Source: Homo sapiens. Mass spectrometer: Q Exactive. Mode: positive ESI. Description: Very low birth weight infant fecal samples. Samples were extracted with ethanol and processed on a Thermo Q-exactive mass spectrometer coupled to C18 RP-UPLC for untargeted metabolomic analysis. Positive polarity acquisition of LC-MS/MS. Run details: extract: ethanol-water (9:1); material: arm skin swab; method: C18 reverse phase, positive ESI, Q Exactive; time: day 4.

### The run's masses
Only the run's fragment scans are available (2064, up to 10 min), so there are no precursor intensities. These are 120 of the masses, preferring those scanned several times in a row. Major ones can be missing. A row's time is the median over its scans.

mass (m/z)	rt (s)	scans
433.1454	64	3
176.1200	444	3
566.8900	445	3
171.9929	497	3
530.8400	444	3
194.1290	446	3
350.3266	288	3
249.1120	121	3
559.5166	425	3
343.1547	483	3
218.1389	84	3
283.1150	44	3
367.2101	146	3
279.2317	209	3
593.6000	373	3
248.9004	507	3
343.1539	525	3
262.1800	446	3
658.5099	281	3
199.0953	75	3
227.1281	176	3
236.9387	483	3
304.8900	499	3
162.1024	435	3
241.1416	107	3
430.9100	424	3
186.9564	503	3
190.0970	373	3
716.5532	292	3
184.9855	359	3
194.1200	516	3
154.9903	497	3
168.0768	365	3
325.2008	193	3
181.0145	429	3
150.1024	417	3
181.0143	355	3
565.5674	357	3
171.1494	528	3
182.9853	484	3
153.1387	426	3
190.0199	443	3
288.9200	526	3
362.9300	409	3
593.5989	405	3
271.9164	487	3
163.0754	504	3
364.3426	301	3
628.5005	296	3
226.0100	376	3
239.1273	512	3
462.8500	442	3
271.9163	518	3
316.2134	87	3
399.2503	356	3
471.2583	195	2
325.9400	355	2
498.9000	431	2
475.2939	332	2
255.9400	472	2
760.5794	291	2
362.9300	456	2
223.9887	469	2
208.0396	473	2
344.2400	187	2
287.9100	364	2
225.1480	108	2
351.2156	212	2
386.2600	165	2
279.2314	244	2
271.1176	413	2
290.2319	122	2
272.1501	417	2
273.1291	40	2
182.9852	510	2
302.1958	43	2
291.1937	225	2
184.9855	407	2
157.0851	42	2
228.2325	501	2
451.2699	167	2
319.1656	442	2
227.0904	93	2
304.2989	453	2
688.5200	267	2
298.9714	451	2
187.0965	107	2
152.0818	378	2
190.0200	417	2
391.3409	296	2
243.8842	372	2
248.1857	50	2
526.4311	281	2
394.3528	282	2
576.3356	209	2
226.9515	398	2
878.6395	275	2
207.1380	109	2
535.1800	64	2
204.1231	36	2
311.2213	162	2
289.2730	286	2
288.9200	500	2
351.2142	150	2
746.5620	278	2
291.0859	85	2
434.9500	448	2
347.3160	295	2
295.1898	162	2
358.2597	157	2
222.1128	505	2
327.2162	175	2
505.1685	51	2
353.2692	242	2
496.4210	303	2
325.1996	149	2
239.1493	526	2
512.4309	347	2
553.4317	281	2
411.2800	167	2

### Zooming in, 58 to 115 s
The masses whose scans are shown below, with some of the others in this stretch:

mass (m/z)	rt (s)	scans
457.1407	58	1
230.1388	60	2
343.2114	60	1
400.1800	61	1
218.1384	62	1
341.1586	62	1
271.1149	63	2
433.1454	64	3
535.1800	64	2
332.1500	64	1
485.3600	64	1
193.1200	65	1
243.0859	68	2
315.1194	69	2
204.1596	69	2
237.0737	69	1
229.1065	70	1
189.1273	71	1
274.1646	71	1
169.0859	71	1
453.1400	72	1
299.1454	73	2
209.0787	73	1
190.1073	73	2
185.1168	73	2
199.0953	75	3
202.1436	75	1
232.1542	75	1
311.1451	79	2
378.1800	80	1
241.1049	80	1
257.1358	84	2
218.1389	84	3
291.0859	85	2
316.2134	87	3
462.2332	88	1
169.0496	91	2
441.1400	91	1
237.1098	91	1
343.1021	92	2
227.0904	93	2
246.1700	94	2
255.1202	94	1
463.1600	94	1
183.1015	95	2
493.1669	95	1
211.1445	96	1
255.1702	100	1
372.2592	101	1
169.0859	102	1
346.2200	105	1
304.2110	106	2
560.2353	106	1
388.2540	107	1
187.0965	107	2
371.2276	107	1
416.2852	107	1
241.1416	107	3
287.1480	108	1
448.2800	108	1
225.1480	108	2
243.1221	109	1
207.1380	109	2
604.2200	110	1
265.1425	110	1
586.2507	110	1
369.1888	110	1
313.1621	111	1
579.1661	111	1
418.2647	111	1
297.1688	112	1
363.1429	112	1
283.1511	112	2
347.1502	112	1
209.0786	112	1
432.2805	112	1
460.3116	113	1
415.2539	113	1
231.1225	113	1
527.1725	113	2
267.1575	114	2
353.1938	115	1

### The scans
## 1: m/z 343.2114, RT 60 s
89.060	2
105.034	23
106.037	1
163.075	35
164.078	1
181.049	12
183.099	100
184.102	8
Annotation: Ion formula C16H32NaO6+; adduct and structure open. (p = 0.97).
Peak assignments:
  105.034 = C7H5O+
  163.075 = C10H11O2+
  183.099 = C8H16NaO3+

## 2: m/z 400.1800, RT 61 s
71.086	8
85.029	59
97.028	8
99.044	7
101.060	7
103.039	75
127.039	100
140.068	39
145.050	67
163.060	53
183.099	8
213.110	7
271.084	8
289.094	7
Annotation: C15H30NO11+; most likely C15H26O11 as [M+NH4]+. No structure assigned. (p = 0.96).
Peak assignments:
  71.086 = C5H11+
  85.029 = C4H5O2+
  97.028 = C5H5O2+
  99.044 = C5H7O2+
  101.060 = C5H9O2+
  103.039 = C4H7O3+
  127.039 = C6H7O3+
  145.050 = C6H9O4+
  163.060 = C6H11O5+
  289.094 = C12H17O8+
Structure candidates for C15H26O11 [M+NH4]+, most likely first:
  C=CCOC1OC(CO)C(OC2OC(CO)C(O)C(O)C2O)C(O)C1O 6%
  CC(CO)OC1OC(COC(=O)CC(C)(O)CC(=O)O)C(O)C(O)C1O (in silico) 5%
  C=CCOC1OC(COC2OC(CO)C(O)C(O)C2O)C(O)C(O)C1O 5%
  other 84%

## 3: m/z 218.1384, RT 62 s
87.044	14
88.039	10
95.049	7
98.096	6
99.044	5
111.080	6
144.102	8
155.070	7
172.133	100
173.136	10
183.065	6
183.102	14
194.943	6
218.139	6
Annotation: Ion formula C10H20NO4+; adduct and structure open. (p = 1.00). Class: Carboxylic acids and derivatives.
Peak assignments:
  87.044 = C4H7O2+
  88.039 = C3H6NO2+
  95.049 = C6H7O+
  98.096 = C6H12N+
  99.044 = C5H7O2+
  111.080 = C7H11O+
  144.102 = C7H14NO2+ (C3H6O2 lost)
  155.070 = C8H11O3+
  172.133 = C9H18NO2+ (CH2O2 lost)
  183.102 = C10H15O3+ (H2O + NH3 lost)
  218.139 = precursor

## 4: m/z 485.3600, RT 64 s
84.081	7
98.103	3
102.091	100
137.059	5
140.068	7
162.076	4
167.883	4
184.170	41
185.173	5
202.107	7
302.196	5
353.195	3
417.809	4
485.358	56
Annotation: C26H49N2O6+; most likely C26H48N2O6 as [M+H]+. No structure assigned. (p = 0.94).
Peak assignments:
  84.081 = C5H10N+
  102.091 = C5H12NO+
  137.059 = C8H9O2+
  184.170 = C11H22NO+
  202.107 = C9H16NO4+
  302.196 = C15H28NO5+
  485.358 = precursor
Structure candidates for C26H48N2O6 [M+H]+, most likely first:
  CC1(C)CC(OC(=O)CCC(=O)OC2CC(C)(C)N(CCO)C(C)(C)C2)CC(C)(C)N1CCO 49%
  CCON1C(C)(C)CC(OC(=O)CCC(=O)OC2CC(C)(C)N(OCC)C(C)(C)C2)CC1(C)C 5%
  other 46%

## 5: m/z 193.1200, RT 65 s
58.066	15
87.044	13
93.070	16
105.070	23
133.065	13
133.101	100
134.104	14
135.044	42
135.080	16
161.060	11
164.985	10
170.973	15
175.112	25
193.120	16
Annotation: Ion formula C12H17O2+; adduct and structure open. (p = 0.91).
Peak assignments:
  87.044 = C4H7O2+
  93.070 = C7H9+
  105.070 = C8H9+ (C4H8O2 lost)
  133.065 = C9H9O+ (C3H8O lost)
  133.101 = C10H13+ (C2H4O2 lost)
  135.044 = C8H7O2+ (C4H10 lost)
  135.080 = C9H11O+ (C3H6O lost)
  175.112 = C12H15O+ (H2O lost)
  193.120 = precursor

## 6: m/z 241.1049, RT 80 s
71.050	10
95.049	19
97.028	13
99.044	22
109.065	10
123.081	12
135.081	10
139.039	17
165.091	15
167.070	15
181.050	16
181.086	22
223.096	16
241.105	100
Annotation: Ion formula C10H18NaO5+; adduct and structure open. Another ion of the same compound would help confirm this. (p = 0.96).
Peak assignments:
  71.050 = C4H7O+
  95.049 = C6H7O+
  97.028 = C5H5O2+
  99.044 = C5H7O2+
  109.065 = C7H9O+
  123.081 = C8H11O+
  135.081 = C9H11O+
  139.039 = C7H7O3+
  165.091 = C10H13O2+
  167.070 = C9H11O3+
  181.086 = C10H13O3+
  241.105 = precursor

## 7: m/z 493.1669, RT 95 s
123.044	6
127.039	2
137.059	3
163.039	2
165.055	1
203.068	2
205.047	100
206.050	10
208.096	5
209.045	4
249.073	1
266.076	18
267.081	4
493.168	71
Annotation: C22H30NaO11+; most likely C22H30O11 as [M+Na]+. No structure assigned. (p = 0.95).
Peak assignments:
  123.044 = C7H7O2+
  205.047 = C9H10NaO4+
  266.076 = C11H15NaO6+•
  493.168 = precursor
Structure candidates for C22H30O11 [M+Na]+, most likely first:
  COc1cc(C(O)C(CO)Oc2c(OC)cc(C(O)C(O)CO)cc2OC)cc(OC)c1O (in silico) 18%
  other 82%

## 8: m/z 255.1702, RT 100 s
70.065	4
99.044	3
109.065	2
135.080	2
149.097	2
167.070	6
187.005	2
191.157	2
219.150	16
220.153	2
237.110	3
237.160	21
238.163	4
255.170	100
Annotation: Ion formula C13H23N2O3+; adduct and structure open. (p = 0.96).
Peak assignments:
  70.065 = C4H8N+
  99.044 = C5H7O2+
  109.065 = C7H9O+
  135.080 = C9H11O+
  149.097 = C10H13O+
  167.070 = C9H11O3+ (C4H12N2 lost)
  219.150 = C13H19N2O+ (2 H2O lost)
  237.160 = C13H21N2O2+ (H2O lost)
  255.170 = precursor

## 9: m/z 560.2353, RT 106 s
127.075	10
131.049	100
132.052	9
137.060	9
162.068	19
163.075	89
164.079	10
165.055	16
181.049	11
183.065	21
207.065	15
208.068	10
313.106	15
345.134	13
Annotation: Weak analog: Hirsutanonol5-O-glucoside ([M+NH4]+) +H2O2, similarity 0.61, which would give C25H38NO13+.

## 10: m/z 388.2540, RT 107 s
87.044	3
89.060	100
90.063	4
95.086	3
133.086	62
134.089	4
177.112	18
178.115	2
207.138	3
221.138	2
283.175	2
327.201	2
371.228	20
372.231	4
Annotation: Likely Octaethylene glycol, OCCOCCOCCOCCOCCOCCOCCOCCO (C16H34O9, [M+NH4]+). (p = 0.90). Class: Organooxygen compounds.
Peak assignments:
  89.060 = C4H9O2+ from *CCOCCO
  133.086 = C6H13O3+ from *CCOCCOCCO
  177.112 = C8H17O4+ from *CCOCCOCCOCCO
  371.228 = C16H35O9+ (NH3 lost)
Structure candidates for C16H34O9 [M+NH4]+, most likely first:
  Octaethylene glycol, OCCOCCOCCOCCOCCOCCOCCOCCO 90%
  other 10%

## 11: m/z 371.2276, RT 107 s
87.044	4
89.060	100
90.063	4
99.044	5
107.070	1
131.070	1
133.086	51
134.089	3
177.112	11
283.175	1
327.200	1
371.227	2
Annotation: Elutes with scan 10, and the two masses fit one molecule, C16H34O9, as [M+NH4]+ there and [M+H]+ here. [M+H]+ of C16H34O9: Octaethylene glycol, OCCOCCOCCOCCOCCOCCOCCOCCO. (p = 0.92). Class: Organooxygen compounds.
Peak assignments:
  89.060 = C4H9O2+ from *CCOCCO
  99.044 = C5H7O2+
  133.086 = C6H13O3+ from *CCOCCOCCO
  177.112 = C8H17O4+ from *CCOCCOCCOCCO
  371.227 = precursor
Structure candidates for C16H34O9 [M+H]+, most likely first:
  Octaethylene glycol, OCCOCCOCCOCCOCCOCCOCCOCCO 92%
  other 8%

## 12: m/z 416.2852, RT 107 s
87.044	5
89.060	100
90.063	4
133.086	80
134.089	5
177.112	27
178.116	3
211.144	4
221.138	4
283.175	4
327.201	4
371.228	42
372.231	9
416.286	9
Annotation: C18H42NO9+; most likely C18H38O9 as [M+NH4]+. No structure assigned. (p = 0.84). Class: Organooxygen compounds.
Peak assignments:
  87.044 = C4H7O2+
  89.060 = C4H9O2+
  133.086 = C6H13O3+
  177.112 = C8H17O4+
  221.138 = C10H21O5+
  283.175 = C12H27O7+
  371.228 = C16H35O9+ (C2H7N lost)
  416.286 = precursor
Structure candidates for C18H38O9 [M+NH4]+, most likely first:
  3,6,9,12,15,18,21,24-octaoxahexacosan-1-ol, CCOCCOCCOCCOCCOCCOCCOCCOCCO 41%
  other 59%

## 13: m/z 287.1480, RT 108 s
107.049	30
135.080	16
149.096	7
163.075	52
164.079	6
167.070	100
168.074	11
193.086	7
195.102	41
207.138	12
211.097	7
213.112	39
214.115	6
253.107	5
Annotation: C14H23O6+; most likely C14H22O6 as [M+H]+. No structure assigned. (p = 0.87).
Peak assignments:
  107.049 = C7H7O+
  135.080 = C9H11O+
  149.096 = C10H13O+
  167.070 = C9H11O3+
  193.086 = C11H13O3+
  195.102 = C11H15O3+ (C3H8O3 lost)
  207.138 = C13H19O2+ (CH4O4 lost)
  211.097 = C11H15O4+ (C3H8O2 lost)
  213.112 = C11H17O4+ (C3H6O2 lost)
  253.107 = C13H17O5+
Structure candidates for C14H22O6 [M+H]+, most likely first:
  COc1cc(CCCO)cc(OC)c1OC(CO)CO 14%
  other 86%

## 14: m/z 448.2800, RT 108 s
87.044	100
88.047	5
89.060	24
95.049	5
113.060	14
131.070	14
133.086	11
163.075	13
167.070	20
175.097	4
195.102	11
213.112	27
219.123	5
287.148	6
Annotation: Ranked ion formulas (unconfirmed): C24H38N3O5+, score 0.13. By mass alone: 89.060 C4H9O2+, 87.044 C4H7O2+.

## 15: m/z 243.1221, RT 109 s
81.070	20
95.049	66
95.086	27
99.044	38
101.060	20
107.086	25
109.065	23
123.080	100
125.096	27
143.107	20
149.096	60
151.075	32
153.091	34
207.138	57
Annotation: C12H19O5+; most likely C12H18O5 as [M+H]+. No structure assigned. (p = 0.87).
Peak assignments:
  81.070 = C6H9+
  95.049 = C6H7O+
  95.086 = C7H11+
  99.044 = C5H7O2+
  101.060 = C5H9O2+
  107.086 = C8H11+
  109.065 = C7H9O+
  123.080 = C8H11O+
  125.096 = C8H13O+
  143.107 = C8H15O2+
  149.096 = C10H13O+ (C2H6O4 lost)
  151.075 = C9H11O2+ (C3H8O3 lost)
  153.091 = C9H13O2+ (C3H6O3 lost)

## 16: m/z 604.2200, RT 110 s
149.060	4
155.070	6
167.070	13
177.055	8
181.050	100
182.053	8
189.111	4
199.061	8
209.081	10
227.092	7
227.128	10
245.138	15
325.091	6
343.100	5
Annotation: [M+NH4]+ of C26H34O15; a weak lead is COc1cc(C(=O)OCC2OC(OC(CO)C(O)c3cc(OC)c(O)c(OC)c3)C(O)C(O)C2O)cc(OC)c1O or something close to it. (p = 0.51). Class: Tannins.
Peak assignments:
  155.070 = C8H11O3+
  167.070 = C9H11O3+
  177.055 = C10H9O3+
  181.050 = C9H9O4+
  189.111 = C9H17O4+
  199.061 = C9H11O5+
  209.081 = C11H13O4+
  227.092 = C11H15O5+
  227.128 = C12H19O4+
  245.138 = C12H21O5+
  325.091 = C15H17O8+
Structure candidates for C26H34O15 [M+NH4]+, most likely first:
  COc1cc(C(=O)OCC2OC(OC(CO)C(O)c3cc(OC)c(O)c(OC)c3)C(O)C(O)C2O)cc(OC)c1O 34%
  COc1cc(C(=O)OCC2OC(Oc3c(OC)cc(C(O)C(O)CO)cc3OC)C(O)C(O)C2O)cc(OC)c1O (in silico) 4%
  other 62%

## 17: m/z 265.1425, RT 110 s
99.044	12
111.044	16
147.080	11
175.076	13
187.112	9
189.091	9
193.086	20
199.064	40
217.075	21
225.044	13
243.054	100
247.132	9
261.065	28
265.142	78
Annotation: Ion formula C15H21O4+; adduct and structure open. A better scan would help confirm this. Much of the strong signal is not assigned to this ion.

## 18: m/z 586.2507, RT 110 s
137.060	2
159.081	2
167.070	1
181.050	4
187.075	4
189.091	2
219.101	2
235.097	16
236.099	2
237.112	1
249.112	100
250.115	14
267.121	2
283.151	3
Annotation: Level 3: related to the [M+NH4]+ ion of Lyoniside, COc1cc(C2c3c(cc(OC)c(O)c3OC)CC(CO)C2COC2OCC(O)C(O)C2O)cc(OC)c1O, with +O (+15.9949 Da). Likely C27H36O13, observed as [M+NH4]+. Treat the relationship as a lead only.
Peak assignments:
  159.081 = C11H11O+
  187.075 = C12H11O2+
  189.091 = C12H13O2+
  219.101 = C13H15O3+
  235.097 = C13H15O4+
  237.112 = C13H17O4+
  249.112 = C14H17O4+

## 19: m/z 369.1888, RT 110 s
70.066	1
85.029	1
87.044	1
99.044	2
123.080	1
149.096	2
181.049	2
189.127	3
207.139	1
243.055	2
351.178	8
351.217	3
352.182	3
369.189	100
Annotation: Losses from the precursor: H2O to 351.178, C6H12O6 to 189.127. By mass alone: 87.044 C4H7O2+, 85.029 C4H5O2+, 70.066 C4H8N+.

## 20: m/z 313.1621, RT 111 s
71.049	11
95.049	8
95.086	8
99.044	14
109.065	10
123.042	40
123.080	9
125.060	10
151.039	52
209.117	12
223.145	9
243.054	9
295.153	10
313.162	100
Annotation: Losses from the precursor: H2O to 295.153. By mass alone: 95.086 C7H11+.

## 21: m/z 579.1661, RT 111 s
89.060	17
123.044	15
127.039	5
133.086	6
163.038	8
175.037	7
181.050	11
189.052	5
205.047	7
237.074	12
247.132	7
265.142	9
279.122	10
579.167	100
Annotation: Best ion formula, uncertain: C25H32NaO14+. (p = 0.63).
Peak assignments:
  89.060 = C4H9O2+
  123.044 = C7H7O2+
  127.039 = C6H7O3+
  133.086 = C6H13O3+
  163.038 = C9H7O3+
  175.037 = C8H8NaO3+
  181.050 = C9H9O4+
  189.052 = C9H10NaO3+
  205.047 = C9H10NaO4+
  237.074 = C10H14NaO5+
  579.167 = precursor

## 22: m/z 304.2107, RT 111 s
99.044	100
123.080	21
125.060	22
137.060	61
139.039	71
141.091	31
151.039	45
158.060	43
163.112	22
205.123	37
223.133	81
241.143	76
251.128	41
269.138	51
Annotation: Ranked ion formulas (unconfirmed): C15H30NO5+, score 0.24.

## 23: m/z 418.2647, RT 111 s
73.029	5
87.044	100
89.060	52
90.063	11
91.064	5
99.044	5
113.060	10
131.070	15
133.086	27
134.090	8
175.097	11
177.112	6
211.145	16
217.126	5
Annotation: C17H40NO10+; most likely C17H36O10 as [M+NH4]+. No structure assigned. A better scan would help confirm this. (p = 0.72).
Peak assignments:
  73.029 = C3H5O2+
  87.044 = C4H7O2+
  89.060 = C4H9O2+
  99.044 = C5H7O2+
  113.060 = C6H9O2+
  131.070 = C6H11O3+
  133.086 = C6H13O3+
  175.097 = C8H15O4+
  177.112 = C8H17O4+
Structure candidates for C17H36O10 [M+NH4]+, most likely first:
  COC(O)COCCOCCOCCOCCOCCOCCOCCO 12%
  other 88%

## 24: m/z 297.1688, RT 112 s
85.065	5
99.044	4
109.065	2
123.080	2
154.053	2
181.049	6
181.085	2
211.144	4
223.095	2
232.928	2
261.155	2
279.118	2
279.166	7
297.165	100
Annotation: No confident match or formula.

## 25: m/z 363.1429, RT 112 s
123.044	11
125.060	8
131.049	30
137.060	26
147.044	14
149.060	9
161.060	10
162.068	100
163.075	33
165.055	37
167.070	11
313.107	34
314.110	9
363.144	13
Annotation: Ion formula C19H23O7+; adduct and structure open. (p = 1.00).
Peak assignments:
  123.044 = C7H7O2+
  125.060 = C7H9O2+
  131.049 = C9H7O+
  137.060 = C8H9O2+
  147.044 = C9H7O2+
  149.060 = C9H9O2+
  161.060 = C10H9O2+
  162.068 = C10H10O2+•
  163.075 = C10H11O2+
  165.055 = C9H9O3+
  167.070 = C9H11O3+
  313.107 = C18H17O5+
  363.144 = precursor

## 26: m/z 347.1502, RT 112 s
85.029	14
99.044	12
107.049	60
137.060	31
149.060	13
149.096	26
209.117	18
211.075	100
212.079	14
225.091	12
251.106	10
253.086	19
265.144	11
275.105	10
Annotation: Likely metal adduct ion. (p = 0.56)

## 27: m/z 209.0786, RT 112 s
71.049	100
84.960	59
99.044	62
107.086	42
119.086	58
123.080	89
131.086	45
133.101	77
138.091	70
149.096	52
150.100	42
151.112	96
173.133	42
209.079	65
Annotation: By mass alone: 107.086 C8H11+.

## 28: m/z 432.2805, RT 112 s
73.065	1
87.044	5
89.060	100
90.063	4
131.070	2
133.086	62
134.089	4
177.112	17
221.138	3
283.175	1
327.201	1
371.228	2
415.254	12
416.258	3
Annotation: Likely Nonaethylene glycol, OCCOCCOCCOCCOCCOCCOCCOCCOCCO (C18H38O10, [M+NH4]+). (p = 0.88). Class: Organooxygen compounds.
Peak assignments:
  87.044 = C4H7O2+
  89.060 = C4H9O2+ from *CCOCCO
  133.086 = C6H13O3+ from *CCOCCOCCO
  177.112 = C8H17O4+ from *CCOCCOCCOCCO
  415.254 = C18H39O10+ (NH3 lost)
Structure candidates for C18H38O10 [M+NH4]+, most likely first:
  Nonaethylene glycol, OCCOCCOCCOCCOCCOCCOCCOCCOCCO 88%
  other 12%

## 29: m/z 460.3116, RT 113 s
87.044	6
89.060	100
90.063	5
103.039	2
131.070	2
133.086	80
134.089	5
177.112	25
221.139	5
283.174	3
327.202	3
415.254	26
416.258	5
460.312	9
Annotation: Tentatively PEG-10EO, CCOCCOCCOCCOCCOCCOCCOCCOCCOCCO (C20H42O10, [M+NH4]+). (p = 0.55). Class: Organooxygen compounds.
Peak assignments:
  87.044 = C4H7O2+
  89.060 = C4H9O2+
  133.086 = C6H13O3+
  177.112 = C8H17O4+
  221.139 = C10H21O5+
  415.254 = C18H39O10+ (C2H7N lost)
  460.312 = precursor
Structure candidates for C20H42O10 [M+NH4]+, most likely first:
  PEG-10EO, CCOCCOCCOCCOCCOCCOCCOCCOCCOCCO 55%
  other 45%

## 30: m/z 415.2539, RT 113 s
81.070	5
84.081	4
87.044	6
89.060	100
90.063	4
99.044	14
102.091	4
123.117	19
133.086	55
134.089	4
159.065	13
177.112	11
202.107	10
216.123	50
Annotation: Comes out with scan 28, and the two masses fit one molecule, C18H38O10, as [M+NH4]+ there and [M+H]+ here. Likely Nonaethylene glycol, OCCOCCOCCOCCOCCOCCOCCOCCOCCO (C18H38O10, [M+H]+). (p = 0.86). Class: Organooxygen compounds.
Peak assignments:
  81.070 = C6H9+
  87.044 = C4H7O2+
  89.060 = C4H9O2+ from *CCOCCO
  99.044 = C5H7O2+
  123.117 = C9H15+
  133.086 = C6H13O3+ from *CCOCCOCCO
  159.065 = C7H11O4+
  177.112 = C8H17O4+ from *CCOCCOCCOCCO
Structure candidates for C18H38O10 [M+H]+, most likely first:
  Nonaethylene glycol, OCCOCCOCCOCCOCCOCCOCCOCCOCCO 86%
  other 14%

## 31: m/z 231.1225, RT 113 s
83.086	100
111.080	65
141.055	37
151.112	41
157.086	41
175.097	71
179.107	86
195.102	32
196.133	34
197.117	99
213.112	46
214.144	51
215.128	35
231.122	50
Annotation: C11H19O5+; most likely C11H18O5 as [M+H]+. No structure assigned. (p = 0.80).
Peak assignments:
  83.086 = C6H11+
  111.080 = C7H11O+
  141.055 = C7H9O3+ (C4H10O2 lost)
  151.112 = C10H15O+ (CH4O4 lost)
  157.086 = C8H13O3+ (C3H6O2 lost)
  175.097 = C8H15O4+ (C3H4O lost)
  195.102 = C11H15O3+ (2 H2O lost)
  213.112 = C11H17O4+ (H2O lost)
  231.122 = precursor
Structure candidates for C11H18O5 [M+H]+, most likely first:
  8-(oxiran-2-ylmethoxy)-8-oxooctanoic acid, O=C(O)CCCCCCC(=O)OCC1CO1 12%
  other 88%

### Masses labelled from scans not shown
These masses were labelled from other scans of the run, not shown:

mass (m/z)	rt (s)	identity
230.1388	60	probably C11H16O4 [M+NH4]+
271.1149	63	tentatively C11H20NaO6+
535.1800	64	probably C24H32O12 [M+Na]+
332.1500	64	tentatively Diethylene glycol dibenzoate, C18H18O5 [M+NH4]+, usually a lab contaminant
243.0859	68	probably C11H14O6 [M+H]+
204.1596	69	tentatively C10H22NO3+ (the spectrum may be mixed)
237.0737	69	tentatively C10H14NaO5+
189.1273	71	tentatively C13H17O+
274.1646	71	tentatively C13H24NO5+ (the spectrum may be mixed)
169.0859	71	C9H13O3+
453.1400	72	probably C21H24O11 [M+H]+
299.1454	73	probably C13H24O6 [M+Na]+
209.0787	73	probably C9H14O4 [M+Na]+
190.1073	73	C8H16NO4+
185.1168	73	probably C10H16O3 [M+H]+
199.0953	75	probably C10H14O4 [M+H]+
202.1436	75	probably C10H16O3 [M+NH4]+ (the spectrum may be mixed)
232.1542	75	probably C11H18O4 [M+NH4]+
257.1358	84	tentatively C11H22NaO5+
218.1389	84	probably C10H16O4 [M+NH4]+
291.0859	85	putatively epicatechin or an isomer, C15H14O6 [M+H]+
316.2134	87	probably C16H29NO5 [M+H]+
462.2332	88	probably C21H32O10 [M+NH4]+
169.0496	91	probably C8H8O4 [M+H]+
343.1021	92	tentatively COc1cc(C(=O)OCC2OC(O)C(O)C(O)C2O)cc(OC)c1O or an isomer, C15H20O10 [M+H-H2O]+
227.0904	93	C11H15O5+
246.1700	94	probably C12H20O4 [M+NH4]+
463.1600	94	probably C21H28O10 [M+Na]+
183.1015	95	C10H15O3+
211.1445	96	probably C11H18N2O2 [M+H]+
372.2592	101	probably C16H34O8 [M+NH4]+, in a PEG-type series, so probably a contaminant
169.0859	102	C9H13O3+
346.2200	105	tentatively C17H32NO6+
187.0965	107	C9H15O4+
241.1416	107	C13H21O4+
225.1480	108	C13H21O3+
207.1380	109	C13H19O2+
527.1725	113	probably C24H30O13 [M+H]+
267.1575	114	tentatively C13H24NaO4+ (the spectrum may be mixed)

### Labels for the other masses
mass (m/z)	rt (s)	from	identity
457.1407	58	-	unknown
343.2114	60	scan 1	C16H32NaO6+
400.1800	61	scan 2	probably C15H26O11 [M+NH4]+
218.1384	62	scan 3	C10H20NO4+
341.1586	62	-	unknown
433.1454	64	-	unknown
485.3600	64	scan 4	probably C26H48N2O6 [M+H]+
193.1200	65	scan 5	C12H17O2+
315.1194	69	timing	probably [M+K]+ of the molecule that gives 299.1454 (C13H24O6)
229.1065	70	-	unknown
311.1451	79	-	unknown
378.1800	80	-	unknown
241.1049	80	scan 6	probably C10H18NaO5+
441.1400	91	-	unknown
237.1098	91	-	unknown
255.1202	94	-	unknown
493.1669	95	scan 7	probably C22H30O11 [M+Na]+
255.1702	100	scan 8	C13H23N2O3+
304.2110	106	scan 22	unknown
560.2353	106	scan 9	unknown
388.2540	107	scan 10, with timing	probably [M+NH4]+ of the molecule that gives 371.2276 (Octaethylene glycol), usually a lab contaminant
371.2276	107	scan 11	Octaethylene glycol, C16H34O9 [M+H]+, usually a lab contaminant
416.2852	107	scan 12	probably C18H38O9 [M+NH4]+, in a PEG-type series, so probably a contaminant
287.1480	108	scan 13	probably C14H22O6 [M+H]+
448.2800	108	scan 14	unknown
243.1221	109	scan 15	probably C12H18O5 [M+H]+
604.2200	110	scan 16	tentatively COc1cc(C(=O)OCC2OC(OC(CO)C(O)c3cc(OC)c(O)c(OC)c3)C(O)C(O)C2O)cc(OC)c1O or an isomer, C26H34O15 [M+NH4]+
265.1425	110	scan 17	probably C15H21O4+ (the spectrum may be mixed)
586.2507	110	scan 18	probably C27H36O13 [M+NH4]+
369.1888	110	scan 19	unknown
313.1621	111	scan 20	unknown
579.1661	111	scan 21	tentatively C25H32NaO14+
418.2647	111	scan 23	probably C17H36O10 [M+NH4]+
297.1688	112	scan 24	unknown
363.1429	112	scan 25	C19H23O7+
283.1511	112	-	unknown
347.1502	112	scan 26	probably a metal adduct ion
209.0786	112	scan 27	unknown
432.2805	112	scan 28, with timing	probably [M+NH4]+ of the molecule that gives 415.2539 (likely Nonaethylene glycol), usually a lab contaminant
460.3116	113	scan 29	tentatively PEG-10EO, C20H42O10 [M+NH4]+, usually a lab contaminant
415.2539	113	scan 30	likely Nonaethylene glycol, C18H38O10 [M+H]+, usually a lab contaminant
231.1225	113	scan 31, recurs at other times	probably C11H18O5 [M+H]+ (perhaps background, or a peak's tail)
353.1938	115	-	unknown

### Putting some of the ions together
- At 73 s, 2 masses probably come from one molecule, C13H24O6: 299.1454 [M+Na]+ and 315.1194 [M+K]+.
- At 107 s, 2 masses probably come from one molecule, Octaethylene glycol (C16H34O9), usually a lab contaminant: 371.2276 [M+H]+ and 388.2540 [M+NH4]+.
- At 113 s, 2 masses probably come from one molecule, likely Nonaethylene glycol (C18H38O10), usually a lab contaminant: 415.2539 [M+H]+ and 432.2805 [M+NH4]+.